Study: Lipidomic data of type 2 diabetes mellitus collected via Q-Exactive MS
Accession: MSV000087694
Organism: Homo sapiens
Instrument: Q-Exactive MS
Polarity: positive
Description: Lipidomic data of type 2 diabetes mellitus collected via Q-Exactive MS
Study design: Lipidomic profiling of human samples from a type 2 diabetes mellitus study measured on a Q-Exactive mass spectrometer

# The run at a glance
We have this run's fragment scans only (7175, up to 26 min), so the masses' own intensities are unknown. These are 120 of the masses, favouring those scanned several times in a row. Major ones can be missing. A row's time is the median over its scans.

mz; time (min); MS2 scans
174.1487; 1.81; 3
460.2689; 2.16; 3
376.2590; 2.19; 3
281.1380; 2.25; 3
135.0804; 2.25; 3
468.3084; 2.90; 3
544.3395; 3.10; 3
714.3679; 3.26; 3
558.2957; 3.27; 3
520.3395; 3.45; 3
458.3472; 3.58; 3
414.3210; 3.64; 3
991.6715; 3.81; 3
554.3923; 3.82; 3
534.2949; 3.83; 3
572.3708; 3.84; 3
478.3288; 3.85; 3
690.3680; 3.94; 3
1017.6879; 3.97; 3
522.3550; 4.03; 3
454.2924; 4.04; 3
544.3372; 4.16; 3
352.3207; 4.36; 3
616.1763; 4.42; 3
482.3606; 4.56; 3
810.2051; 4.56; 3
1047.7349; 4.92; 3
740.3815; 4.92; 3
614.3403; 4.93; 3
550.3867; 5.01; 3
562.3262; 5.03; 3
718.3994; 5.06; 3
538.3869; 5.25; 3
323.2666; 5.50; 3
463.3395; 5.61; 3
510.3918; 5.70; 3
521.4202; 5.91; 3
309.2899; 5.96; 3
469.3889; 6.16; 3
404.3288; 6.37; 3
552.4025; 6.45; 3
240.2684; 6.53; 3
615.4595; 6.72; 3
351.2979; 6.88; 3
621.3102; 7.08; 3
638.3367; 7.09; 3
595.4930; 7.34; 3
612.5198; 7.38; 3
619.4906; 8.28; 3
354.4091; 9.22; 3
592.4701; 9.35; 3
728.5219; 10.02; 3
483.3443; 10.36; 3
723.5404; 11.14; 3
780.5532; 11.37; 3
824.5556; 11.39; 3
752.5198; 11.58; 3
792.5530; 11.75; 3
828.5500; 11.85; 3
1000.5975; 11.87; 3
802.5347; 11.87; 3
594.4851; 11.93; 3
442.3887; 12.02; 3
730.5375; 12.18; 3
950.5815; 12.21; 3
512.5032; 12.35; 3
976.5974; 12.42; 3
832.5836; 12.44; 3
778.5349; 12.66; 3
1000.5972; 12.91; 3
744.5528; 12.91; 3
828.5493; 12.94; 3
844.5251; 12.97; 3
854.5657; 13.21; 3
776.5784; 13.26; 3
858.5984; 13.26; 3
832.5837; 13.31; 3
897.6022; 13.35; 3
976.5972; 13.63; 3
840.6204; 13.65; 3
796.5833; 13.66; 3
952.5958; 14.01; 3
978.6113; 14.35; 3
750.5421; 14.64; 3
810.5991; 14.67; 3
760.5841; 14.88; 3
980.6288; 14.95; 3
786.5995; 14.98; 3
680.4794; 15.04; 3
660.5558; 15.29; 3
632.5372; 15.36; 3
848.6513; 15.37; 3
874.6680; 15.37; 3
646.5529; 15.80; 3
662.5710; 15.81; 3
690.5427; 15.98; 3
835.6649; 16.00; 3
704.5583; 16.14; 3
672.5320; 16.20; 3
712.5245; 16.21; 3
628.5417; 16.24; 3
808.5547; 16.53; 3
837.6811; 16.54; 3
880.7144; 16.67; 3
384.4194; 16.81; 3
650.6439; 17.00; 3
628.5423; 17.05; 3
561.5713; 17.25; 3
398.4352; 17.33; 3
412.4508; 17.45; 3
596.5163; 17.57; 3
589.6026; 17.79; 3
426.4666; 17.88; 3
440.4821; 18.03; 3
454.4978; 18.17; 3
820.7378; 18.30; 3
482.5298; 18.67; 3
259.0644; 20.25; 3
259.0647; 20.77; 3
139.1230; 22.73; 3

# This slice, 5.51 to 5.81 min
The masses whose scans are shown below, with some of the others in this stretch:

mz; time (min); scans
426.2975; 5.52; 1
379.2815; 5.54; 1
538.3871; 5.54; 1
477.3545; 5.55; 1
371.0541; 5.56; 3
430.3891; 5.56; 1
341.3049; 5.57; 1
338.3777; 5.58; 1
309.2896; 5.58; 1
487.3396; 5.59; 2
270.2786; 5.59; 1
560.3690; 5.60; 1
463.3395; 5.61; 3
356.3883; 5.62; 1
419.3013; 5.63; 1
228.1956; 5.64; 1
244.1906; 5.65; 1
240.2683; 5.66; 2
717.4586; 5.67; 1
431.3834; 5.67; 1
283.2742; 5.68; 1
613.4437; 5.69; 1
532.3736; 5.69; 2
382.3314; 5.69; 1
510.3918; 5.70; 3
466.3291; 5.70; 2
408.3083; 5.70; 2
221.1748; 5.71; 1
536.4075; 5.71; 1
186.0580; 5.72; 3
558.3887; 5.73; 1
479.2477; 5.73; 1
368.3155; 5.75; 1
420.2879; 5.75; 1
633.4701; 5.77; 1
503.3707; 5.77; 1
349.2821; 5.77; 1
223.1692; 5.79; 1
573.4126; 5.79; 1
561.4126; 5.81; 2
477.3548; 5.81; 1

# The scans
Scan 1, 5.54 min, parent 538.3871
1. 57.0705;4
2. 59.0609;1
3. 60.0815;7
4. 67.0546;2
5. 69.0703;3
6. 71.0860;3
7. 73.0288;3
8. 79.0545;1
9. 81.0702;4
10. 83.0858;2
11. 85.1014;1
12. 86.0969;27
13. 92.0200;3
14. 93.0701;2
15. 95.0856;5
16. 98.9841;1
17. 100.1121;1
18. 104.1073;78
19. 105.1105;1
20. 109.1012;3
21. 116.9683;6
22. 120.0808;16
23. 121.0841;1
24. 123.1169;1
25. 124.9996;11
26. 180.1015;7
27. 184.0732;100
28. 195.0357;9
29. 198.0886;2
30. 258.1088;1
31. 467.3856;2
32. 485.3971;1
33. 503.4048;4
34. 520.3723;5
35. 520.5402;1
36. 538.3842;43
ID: lysophosphatidylcholine; LPC 19:0; C27H56NO7P; [M+H]+.
Assigned peaks: 538.3842 = precursor; 184.0732 = C5H15NO4P+; 180.1015 = C10H14NO2+; 124.9996 = C2H6O4P+; 120.0808 = C8H10N+; 104.1073 = C5H14NO+; 95.0856 = C7H11+; 86.0969 = C5H12N+; 81.0702 = C6H9+; 60.0815 = C3H10N+

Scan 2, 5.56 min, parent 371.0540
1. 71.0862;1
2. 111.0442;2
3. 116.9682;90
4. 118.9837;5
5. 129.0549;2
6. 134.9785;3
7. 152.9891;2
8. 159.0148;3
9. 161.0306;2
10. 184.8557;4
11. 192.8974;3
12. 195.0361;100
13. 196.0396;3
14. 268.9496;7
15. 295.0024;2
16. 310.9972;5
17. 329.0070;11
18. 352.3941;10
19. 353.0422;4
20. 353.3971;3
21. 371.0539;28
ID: Reads as metal adduct ion. (p = 0.78)

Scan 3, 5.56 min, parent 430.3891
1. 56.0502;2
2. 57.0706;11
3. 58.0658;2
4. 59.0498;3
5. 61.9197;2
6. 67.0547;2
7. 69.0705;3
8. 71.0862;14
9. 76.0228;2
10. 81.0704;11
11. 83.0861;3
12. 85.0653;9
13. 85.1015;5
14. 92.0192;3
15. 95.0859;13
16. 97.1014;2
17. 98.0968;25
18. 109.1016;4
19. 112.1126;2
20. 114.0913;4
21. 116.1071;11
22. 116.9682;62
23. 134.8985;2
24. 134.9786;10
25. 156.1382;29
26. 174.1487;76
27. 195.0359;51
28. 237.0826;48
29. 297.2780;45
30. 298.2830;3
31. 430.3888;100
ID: Ion C25H52NO4+, likely [M+H]+ of C25H51NO4; structure open.

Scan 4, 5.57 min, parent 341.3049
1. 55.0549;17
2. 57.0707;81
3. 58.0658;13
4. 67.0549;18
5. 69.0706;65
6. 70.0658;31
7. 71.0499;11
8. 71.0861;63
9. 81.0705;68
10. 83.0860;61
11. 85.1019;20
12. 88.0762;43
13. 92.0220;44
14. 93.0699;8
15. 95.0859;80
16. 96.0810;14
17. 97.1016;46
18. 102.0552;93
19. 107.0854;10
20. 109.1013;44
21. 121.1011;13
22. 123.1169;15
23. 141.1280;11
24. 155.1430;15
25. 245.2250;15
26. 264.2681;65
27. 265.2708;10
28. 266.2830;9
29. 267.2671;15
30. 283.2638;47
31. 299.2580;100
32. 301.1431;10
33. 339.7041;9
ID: Mass differences fit C3H6 to 299.2580. Small ions: 155.1430 C10H19O+, 141.1280 C9H17O+, 123.1169 C9H15+, 121.1011 C9H13+, 109.1013 C8H13+, 107.0854 C8H11+, 102.0552 C4H8NO2+, 97.1016 C7H13+, 96.0810 C6H10N+, 95.0859 C7H11+, 93.0699 C7H9+, 88.0762 C4H10NO+, 85.1019 C6H13+, 83.0860 C6H11+, 81.0705 C6H9+, 71.0861 C5H11+, 70.0658 C4H8N+, 69.0706 C5H9+, 67.0549 C5H7+, 58.0658 C3H8N+, 55.0549 C4H7+. Possible markers: 70.0658 (proline immonium). No formula scored well. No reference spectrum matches.

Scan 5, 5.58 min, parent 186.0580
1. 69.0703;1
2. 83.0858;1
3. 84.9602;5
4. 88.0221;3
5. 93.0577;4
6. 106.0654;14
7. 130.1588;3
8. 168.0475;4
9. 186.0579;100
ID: Best ion formula, uncertain: C8H12NO2S+. (p = 0.62).
Assigned peaks: 186.0579 = precursor; 168.0475 = C8H10NOS+ (H2O lost); 106.0654 = C7H8N+ (CH4O2S lost); 93.0577 = C6H7N+•; 88.0221 = C3H6NS+ (C5H6O2 lost); 83.0858 = C6H11+; 69.0703 = C5H9+

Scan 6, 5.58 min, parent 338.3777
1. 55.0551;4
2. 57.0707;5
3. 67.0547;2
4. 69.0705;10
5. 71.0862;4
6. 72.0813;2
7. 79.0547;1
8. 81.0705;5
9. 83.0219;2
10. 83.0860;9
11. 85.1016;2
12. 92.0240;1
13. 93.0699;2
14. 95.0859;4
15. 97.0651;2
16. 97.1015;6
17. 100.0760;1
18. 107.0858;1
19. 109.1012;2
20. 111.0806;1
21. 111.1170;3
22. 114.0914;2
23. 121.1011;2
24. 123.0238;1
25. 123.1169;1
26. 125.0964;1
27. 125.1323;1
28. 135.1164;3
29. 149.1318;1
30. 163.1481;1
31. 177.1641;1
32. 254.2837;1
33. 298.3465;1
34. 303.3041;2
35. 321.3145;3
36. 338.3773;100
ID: Ion C23H48N+, likely [M+H]+ of C23H47N; structure open. (p = 0.83).
Assigned peaks: 338.3773 = precursor; 125.1323 = C9H17+; 123.1169 = C9H15+; 111.1170 = C8H15+; 109.1012 = C8H13+; 97.1015 = C7H13+; 95.0859 = C7H11+; 85.1016 = C6H13+; 83.0860 = C6H11+; 81.0705 = C6H9+; 72.0813 = C4H10N+; 71.0862 = C5H11+; 69.0705 = C5H9+; 67.0547 = C5H7+; 57.0707 = C4H9+; 55.0551 = C4H7+

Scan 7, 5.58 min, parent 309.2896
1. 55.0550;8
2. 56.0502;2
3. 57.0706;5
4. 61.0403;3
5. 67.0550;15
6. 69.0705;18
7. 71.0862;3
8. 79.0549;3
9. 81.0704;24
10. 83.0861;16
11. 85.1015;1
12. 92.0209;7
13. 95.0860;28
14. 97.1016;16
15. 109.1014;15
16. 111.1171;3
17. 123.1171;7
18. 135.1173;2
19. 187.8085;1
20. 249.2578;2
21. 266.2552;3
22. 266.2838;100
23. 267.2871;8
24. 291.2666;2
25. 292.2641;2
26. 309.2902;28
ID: Composition C19H37N2O+; not identified further. (p = 0.95). Class: Carboximidic acids and derivatives.
Assigned peaks: 309.2902 = precursor; 123.1171 = C9H15+; 109.1014 = C8H13+; 97.1016 = C7H13+; 95.0860 = C7H11+; 83.0861 = C6H11+; 81.0704 = C6H9+; 69.0705 = C5H9+; 67.0550 = C5H7+; 57.0706 = C4H9+; 55.0550 = C4H7+

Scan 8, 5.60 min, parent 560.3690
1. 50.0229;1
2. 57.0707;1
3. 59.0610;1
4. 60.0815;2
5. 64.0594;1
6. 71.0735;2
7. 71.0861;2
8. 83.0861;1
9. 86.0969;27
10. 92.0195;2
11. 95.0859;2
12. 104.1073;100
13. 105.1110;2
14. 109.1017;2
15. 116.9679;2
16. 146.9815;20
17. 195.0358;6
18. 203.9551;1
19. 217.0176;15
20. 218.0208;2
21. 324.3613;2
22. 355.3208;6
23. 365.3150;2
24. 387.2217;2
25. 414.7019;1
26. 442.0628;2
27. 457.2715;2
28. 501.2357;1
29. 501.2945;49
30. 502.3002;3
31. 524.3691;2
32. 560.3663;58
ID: Comes out with scan 1, and the two masses fit one molecule, C27H56NO7P, as [M+H]+ there and [M+Na]+ here. From this scan alone: Small ions: 104.1073 C5H14NO+, 86.0969 C5H12N+. Possible markers: 104.1073 (choline), 86.0969 (leucine or isoleucine immonium). No formula scored well. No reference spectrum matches.

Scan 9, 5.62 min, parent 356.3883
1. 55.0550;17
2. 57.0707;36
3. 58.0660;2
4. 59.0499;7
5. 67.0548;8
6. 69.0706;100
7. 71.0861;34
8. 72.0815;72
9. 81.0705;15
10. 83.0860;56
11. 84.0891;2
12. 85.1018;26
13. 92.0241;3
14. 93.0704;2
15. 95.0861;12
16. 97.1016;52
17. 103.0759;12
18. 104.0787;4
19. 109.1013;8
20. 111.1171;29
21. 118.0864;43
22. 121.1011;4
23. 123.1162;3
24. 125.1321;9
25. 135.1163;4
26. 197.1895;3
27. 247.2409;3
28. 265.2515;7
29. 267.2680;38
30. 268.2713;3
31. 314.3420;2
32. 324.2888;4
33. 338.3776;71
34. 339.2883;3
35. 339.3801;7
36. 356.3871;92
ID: Small ions: 118.0864 C5H12NO2+, 111.1171 C8H15+, 109.1013 C8H13+, 103.0759 C5H11O2+, 97.1016 C7H13+, 95.0861 C7H11+, 85.1018 C6H13+, 83.0860 C6H11+, 81.0705 C6H9+, 72.0815 C4H10N+, 71.0861 C5H11+, 69.0706 C5H9+, 67.0548 C5H7+. No formula scored well. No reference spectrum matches.

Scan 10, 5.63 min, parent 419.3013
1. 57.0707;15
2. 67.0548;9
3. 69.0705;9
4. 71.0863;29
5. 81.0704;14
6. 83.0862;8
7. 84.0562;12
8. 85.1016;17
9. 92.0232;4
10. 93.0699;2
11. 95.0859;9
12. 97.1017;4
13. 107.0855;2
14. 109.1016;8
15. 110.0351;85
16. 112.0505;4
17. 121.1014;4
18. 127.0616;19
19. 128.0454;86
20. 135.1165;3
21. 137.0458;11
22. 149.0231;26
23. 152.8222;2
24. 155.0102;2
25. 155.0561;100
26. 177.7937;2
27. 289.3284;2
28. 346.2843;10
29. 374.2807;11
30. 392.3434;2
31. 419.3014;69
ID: Mass differences fit CH3NO to 374.2807. Small ions: 137.0458 C5H5N4O+, 110.0351 C4H4N3O+, 109.1016 C8H13+, 95.0859 C7H11+, 85.1016 C6H13+, 84.0562 C3H6N3+, 83.0862 C6H11+, 81.0704 C6H9+, 71.0863 C5H11+, 69.0705 C5H9+, 67.0548 C5H7+. No formula scored well. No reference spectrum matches.

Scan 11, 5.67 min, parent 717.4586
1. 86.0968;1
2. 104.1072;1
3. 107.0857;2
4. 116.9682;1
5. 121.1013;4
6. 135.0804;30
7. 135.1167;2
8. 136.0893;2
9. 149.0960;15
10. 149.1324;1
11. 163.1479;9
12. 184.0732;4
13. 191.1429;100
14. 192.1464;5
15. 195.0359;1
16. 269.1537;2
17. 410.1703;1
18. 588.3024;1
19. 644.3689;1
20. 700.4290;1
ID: Likely Antioxidant TH-1790, Cc1cc(C(C)(C)C)c(O)c(C)c1Cn1c(=O)n(Cc2c(C)cc(C(C)(C)C)c(O)c2C)c(=O)n(Cc2c(C)cc(C(C)(C)C)c(O)c2C)c1=O (C42H57N3O6, [M+NH4]+). (p = 0.82).
Possible structures for C42H57N3O6 [M+NH4]+ (probability): Antioxidant TH-1790, Cc1cc(C(C)(C)C)c(O)c(C)c1Cn1c(=O)n(Cc2c(C)cc(C(C)(C)C)c(O)c2C)c(=O)n(Cc2c(C)cc(C(C)(C)C)c(O)c2C)c1=O, p=0.82; not listed, p=0.18
Assigned peaks: 191.1429 = C13H19O+; 163.1479 = C12H19+; 149.0960 = C10H13O+; 135.0804 = C9H11O+

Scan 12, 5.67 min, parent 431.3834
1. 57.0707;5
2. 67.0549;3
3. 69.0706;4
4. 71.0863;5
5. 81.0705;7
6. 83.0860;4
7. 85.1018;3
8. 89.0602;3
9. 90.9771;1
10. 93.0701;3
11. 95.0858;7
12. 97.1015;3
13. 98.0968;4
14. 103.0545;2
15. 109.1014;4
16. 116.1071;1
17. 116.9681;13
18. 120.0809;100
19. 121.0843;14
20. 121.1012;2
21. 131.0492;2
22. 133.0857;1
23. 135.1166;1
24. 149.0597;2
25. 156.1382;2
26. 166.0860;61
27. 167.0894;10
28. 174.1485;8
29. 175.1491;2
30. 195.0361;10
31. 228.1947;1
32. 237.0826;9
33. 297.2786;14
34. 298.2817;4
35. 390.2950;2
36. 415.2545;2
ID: Small ions: 120.0809 C8H10N+, 95.0858 C7H11+, 81.0705 C6H9+. Possible markers: 120.0809 (phenylalanine immonium). No formula scored well. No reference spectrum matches.

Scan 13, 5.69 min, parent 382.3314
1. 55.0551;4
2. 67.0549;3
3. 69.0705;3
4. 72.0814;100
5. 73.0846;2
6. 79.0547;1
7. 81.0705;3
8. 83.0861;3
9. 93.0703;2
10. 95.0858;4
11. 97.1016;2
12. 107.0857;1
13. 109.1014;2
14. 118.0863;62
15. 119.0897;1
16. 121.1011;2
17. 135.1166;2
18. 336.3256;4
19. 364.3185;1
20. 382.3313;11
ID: A weak lead: FA 18:1 amide of valine, C23H43NO3, [M+H]+. (p = 0.60).
Assigned peaks: 382.3313 = precursor; 118.0863 = C5H12NO2+; 72.0814 = C4H10N+

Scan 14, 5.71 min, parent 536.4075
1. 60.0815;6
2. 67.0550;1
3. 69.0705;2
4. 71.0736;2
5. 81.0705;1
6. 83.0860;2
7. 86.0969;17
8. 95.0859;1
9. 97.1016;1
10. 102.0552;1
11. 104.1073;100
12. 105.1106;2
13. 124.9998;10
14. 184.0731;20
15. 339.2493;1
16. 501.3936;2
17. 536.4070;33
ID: Likely the lipid LPC O-20:1 (C28H58NO6P, [M+H]+). (p = 0.87).
Assigned peaks: 536.4070 = precursor; 184.0731 = C5H15NO4P+; 124.9998 = C2H6O4P+; 104.1073 = C5H14NO+; 86.0969 = C5H12N+; 60.0815 = C3H10N+

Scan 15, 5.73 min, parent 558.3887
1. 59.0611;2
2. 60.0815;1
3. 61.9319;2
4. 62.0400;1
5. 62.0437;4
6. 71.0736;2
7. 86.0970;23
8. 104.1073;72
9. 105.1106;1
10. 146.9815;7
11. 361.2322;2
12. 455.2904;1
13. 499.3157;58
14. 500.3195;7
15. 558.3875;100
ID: Appears at about the same time as scan 14, and together they fit one molecule, C28H58NO6P, as [M+H]+ there and [M+Na]+ here. The ion is then C28H58NNaO6P+.
Assigned peaks: 558.3875 = precursor; 499.3157 = C25H49NaO6P+ (C3H9N lost); 146.9815 = C2H5NaO4P+; 104.1073 = C5H14NO+; 86.0970 = C5H12N+

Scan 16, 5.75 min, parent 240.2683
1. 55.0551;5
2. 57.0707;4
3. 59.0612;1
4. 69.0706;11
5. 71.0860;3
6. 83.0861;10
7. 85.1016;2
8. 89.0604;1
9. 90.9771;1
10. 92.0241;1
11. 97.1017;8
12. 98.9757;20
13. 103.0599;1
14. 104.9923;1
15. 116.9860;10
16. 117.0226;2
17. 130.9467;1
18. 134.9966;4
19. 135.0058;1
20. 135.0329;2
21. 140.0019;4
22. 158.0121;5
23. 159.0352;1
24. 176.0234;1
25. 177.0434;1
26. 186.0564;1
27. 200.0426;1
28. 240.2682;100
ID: Composition C16H34N+; not identified further.

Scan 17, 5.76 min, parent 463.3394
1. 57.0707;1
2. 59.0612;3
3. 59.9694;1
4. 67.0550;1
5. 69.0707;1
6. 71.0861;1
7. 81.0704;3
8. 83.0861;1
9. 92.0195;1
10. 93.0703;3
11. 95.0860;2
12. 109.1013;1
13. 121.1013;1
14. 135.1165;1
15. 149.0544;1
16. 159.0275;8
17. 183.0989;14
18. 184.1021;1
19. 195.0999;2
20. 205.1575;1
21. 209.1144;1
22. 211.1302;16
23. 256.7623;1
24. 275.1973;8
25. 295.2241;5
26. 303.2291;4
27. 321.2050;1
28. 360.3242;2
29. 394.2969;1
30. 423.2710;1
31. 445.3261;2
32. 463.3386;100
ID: Small ions: 121.1013 C9H13+, 109.1013 C8H13+, 95.0860 C7H11+, 93.0703 C7H9+, 83.0861 C6H11+, 81.0704 C6H9+. No formula scored well. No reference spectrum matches.

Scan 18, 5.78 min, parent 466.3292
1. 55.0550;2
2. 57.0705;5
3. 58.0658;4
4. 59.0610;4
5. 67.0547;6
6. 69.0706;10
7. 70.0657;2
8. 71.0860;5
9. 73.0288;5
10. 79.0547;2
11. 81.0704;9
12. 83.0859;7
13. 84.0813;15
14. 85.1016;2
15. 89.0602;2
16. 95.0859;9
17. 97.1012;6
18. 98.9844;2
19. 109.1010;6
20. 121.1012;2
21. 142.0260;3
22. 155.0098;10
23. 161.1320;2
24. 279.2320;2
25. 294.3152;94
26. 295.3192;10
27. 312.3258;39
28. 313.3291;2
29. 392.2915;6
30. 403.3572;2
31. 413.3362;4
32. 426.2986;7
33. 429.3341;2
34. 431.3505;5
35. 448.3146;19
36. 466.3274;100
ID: Small ions: 109.1010 C8H13+, 97.1012 C7H13+, 95.0859 C7H11+, 84.0813 C5H10N+, 83.0859 C6H11+, 81.0704 C6H9+, 73.0288 C3H5O2+, 71.0860 C5H11+, 69.0706 C5H9+, 67.0547 C5H7+, 57.0705 C4H9+. Possible markers: 84.0813 (lysine or pipecolate immonium). No formula scored well. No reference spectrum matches.

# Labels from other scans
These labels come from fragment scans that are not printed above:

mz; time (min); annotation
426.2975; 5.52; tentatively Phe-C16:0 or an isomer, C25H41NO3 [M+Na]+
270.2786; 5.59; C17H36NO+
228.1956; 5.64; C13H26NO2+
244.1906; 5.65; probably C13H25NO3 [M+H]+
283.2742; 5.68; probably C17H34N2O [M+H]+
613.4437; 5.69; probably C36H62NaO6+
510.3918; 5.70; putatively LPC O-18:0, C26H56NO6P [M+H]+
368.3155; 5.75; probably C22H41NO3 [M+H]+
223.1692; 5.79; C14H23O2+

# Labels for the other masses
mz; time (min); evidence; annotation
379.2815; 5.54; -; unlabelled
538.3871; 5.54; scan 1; LPC 19:0, C27H56NO7P [M+H]+
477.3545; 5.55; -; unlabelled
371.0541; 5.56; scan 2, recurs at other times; probably a metal adduct ion (perhaps background, or a peak's tail)
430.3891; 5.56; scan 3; probably C25H51NO4 [M+H]+
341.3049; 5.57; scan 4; unlabelled
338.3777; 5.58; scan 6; probably C23H47N [M+H]+
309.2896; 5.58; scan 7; C19H37N2O+
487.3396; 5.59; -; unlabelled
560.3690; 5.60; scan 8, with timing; probably [M+Na]+ of the molecule that gives 538.3871 (LPC 19:0)
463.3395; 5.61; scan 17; unlabelled
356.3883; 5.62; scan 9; unlabelled
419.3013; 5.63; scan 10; unlabelled
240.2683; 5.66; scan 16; probably C16H34N+
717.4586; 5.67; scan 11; likely Antioxidant TH-1790, C42H57N3O6 [M+NH4]+, usually a lab contaminant
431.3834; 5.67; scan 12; unlabelled
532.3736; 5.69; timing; probably [M+Na]+ of the molecule that gives 510.3918 (putatively LPC O-18:0)
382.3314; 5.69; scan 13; tentatively FA 18:1 amide of valine, C23H43NO3 [M+H]+
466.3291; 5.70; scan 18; unlabelled
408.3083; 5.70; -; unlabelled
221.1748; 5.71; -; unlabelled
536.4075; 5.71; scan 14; likely LPC O-20:1, C28H58NO6P [M+H]+
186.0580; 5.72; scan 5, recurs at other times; tentatively C8H12NO2S+ (perhaps background, or a peak's tail)
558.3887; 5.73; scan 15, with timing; probably [M+Na]+ of the molecule that gives 536.4075 (likely LPC O-20:1)
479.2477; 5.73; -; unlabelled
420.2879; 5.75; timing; probably [M+K]+ of the molecule that gives 382.3314 (tentatively FA 18:1 amide of valine)
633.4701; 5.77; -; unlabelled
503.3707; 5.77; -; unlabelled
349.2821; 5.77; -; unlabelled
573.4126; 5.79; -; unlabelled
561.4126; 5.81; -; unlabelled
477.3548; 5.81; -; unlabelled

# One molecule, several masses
- At 5.54 min, 2 masses probably come from one molecule, LPC 19:0 (C27H56NO7P): 538.3871 [M+H]+ and 560.3690 [M+Na]+.
- At 5.69 min, 2 masses probably come from one molecule, tentatively FA 18:1 amide of valine (C23H43NO3): 382.3314 [M+H]+ and 420.2879 [M+K]+.
- At 5.70 min, 2 masses probably come from one molecule, putatively LPC O-18:0 (C26H56NO6P): 510.3918 [M+H]+ and 532.3736 [M+Na]+.
- At 5.71 min, 2 masses probably come from one molecule, likely LPC O-20:1 (C28H58NO6P): 536.4075 [M+H]+ and 558.3887 [M+Na]+.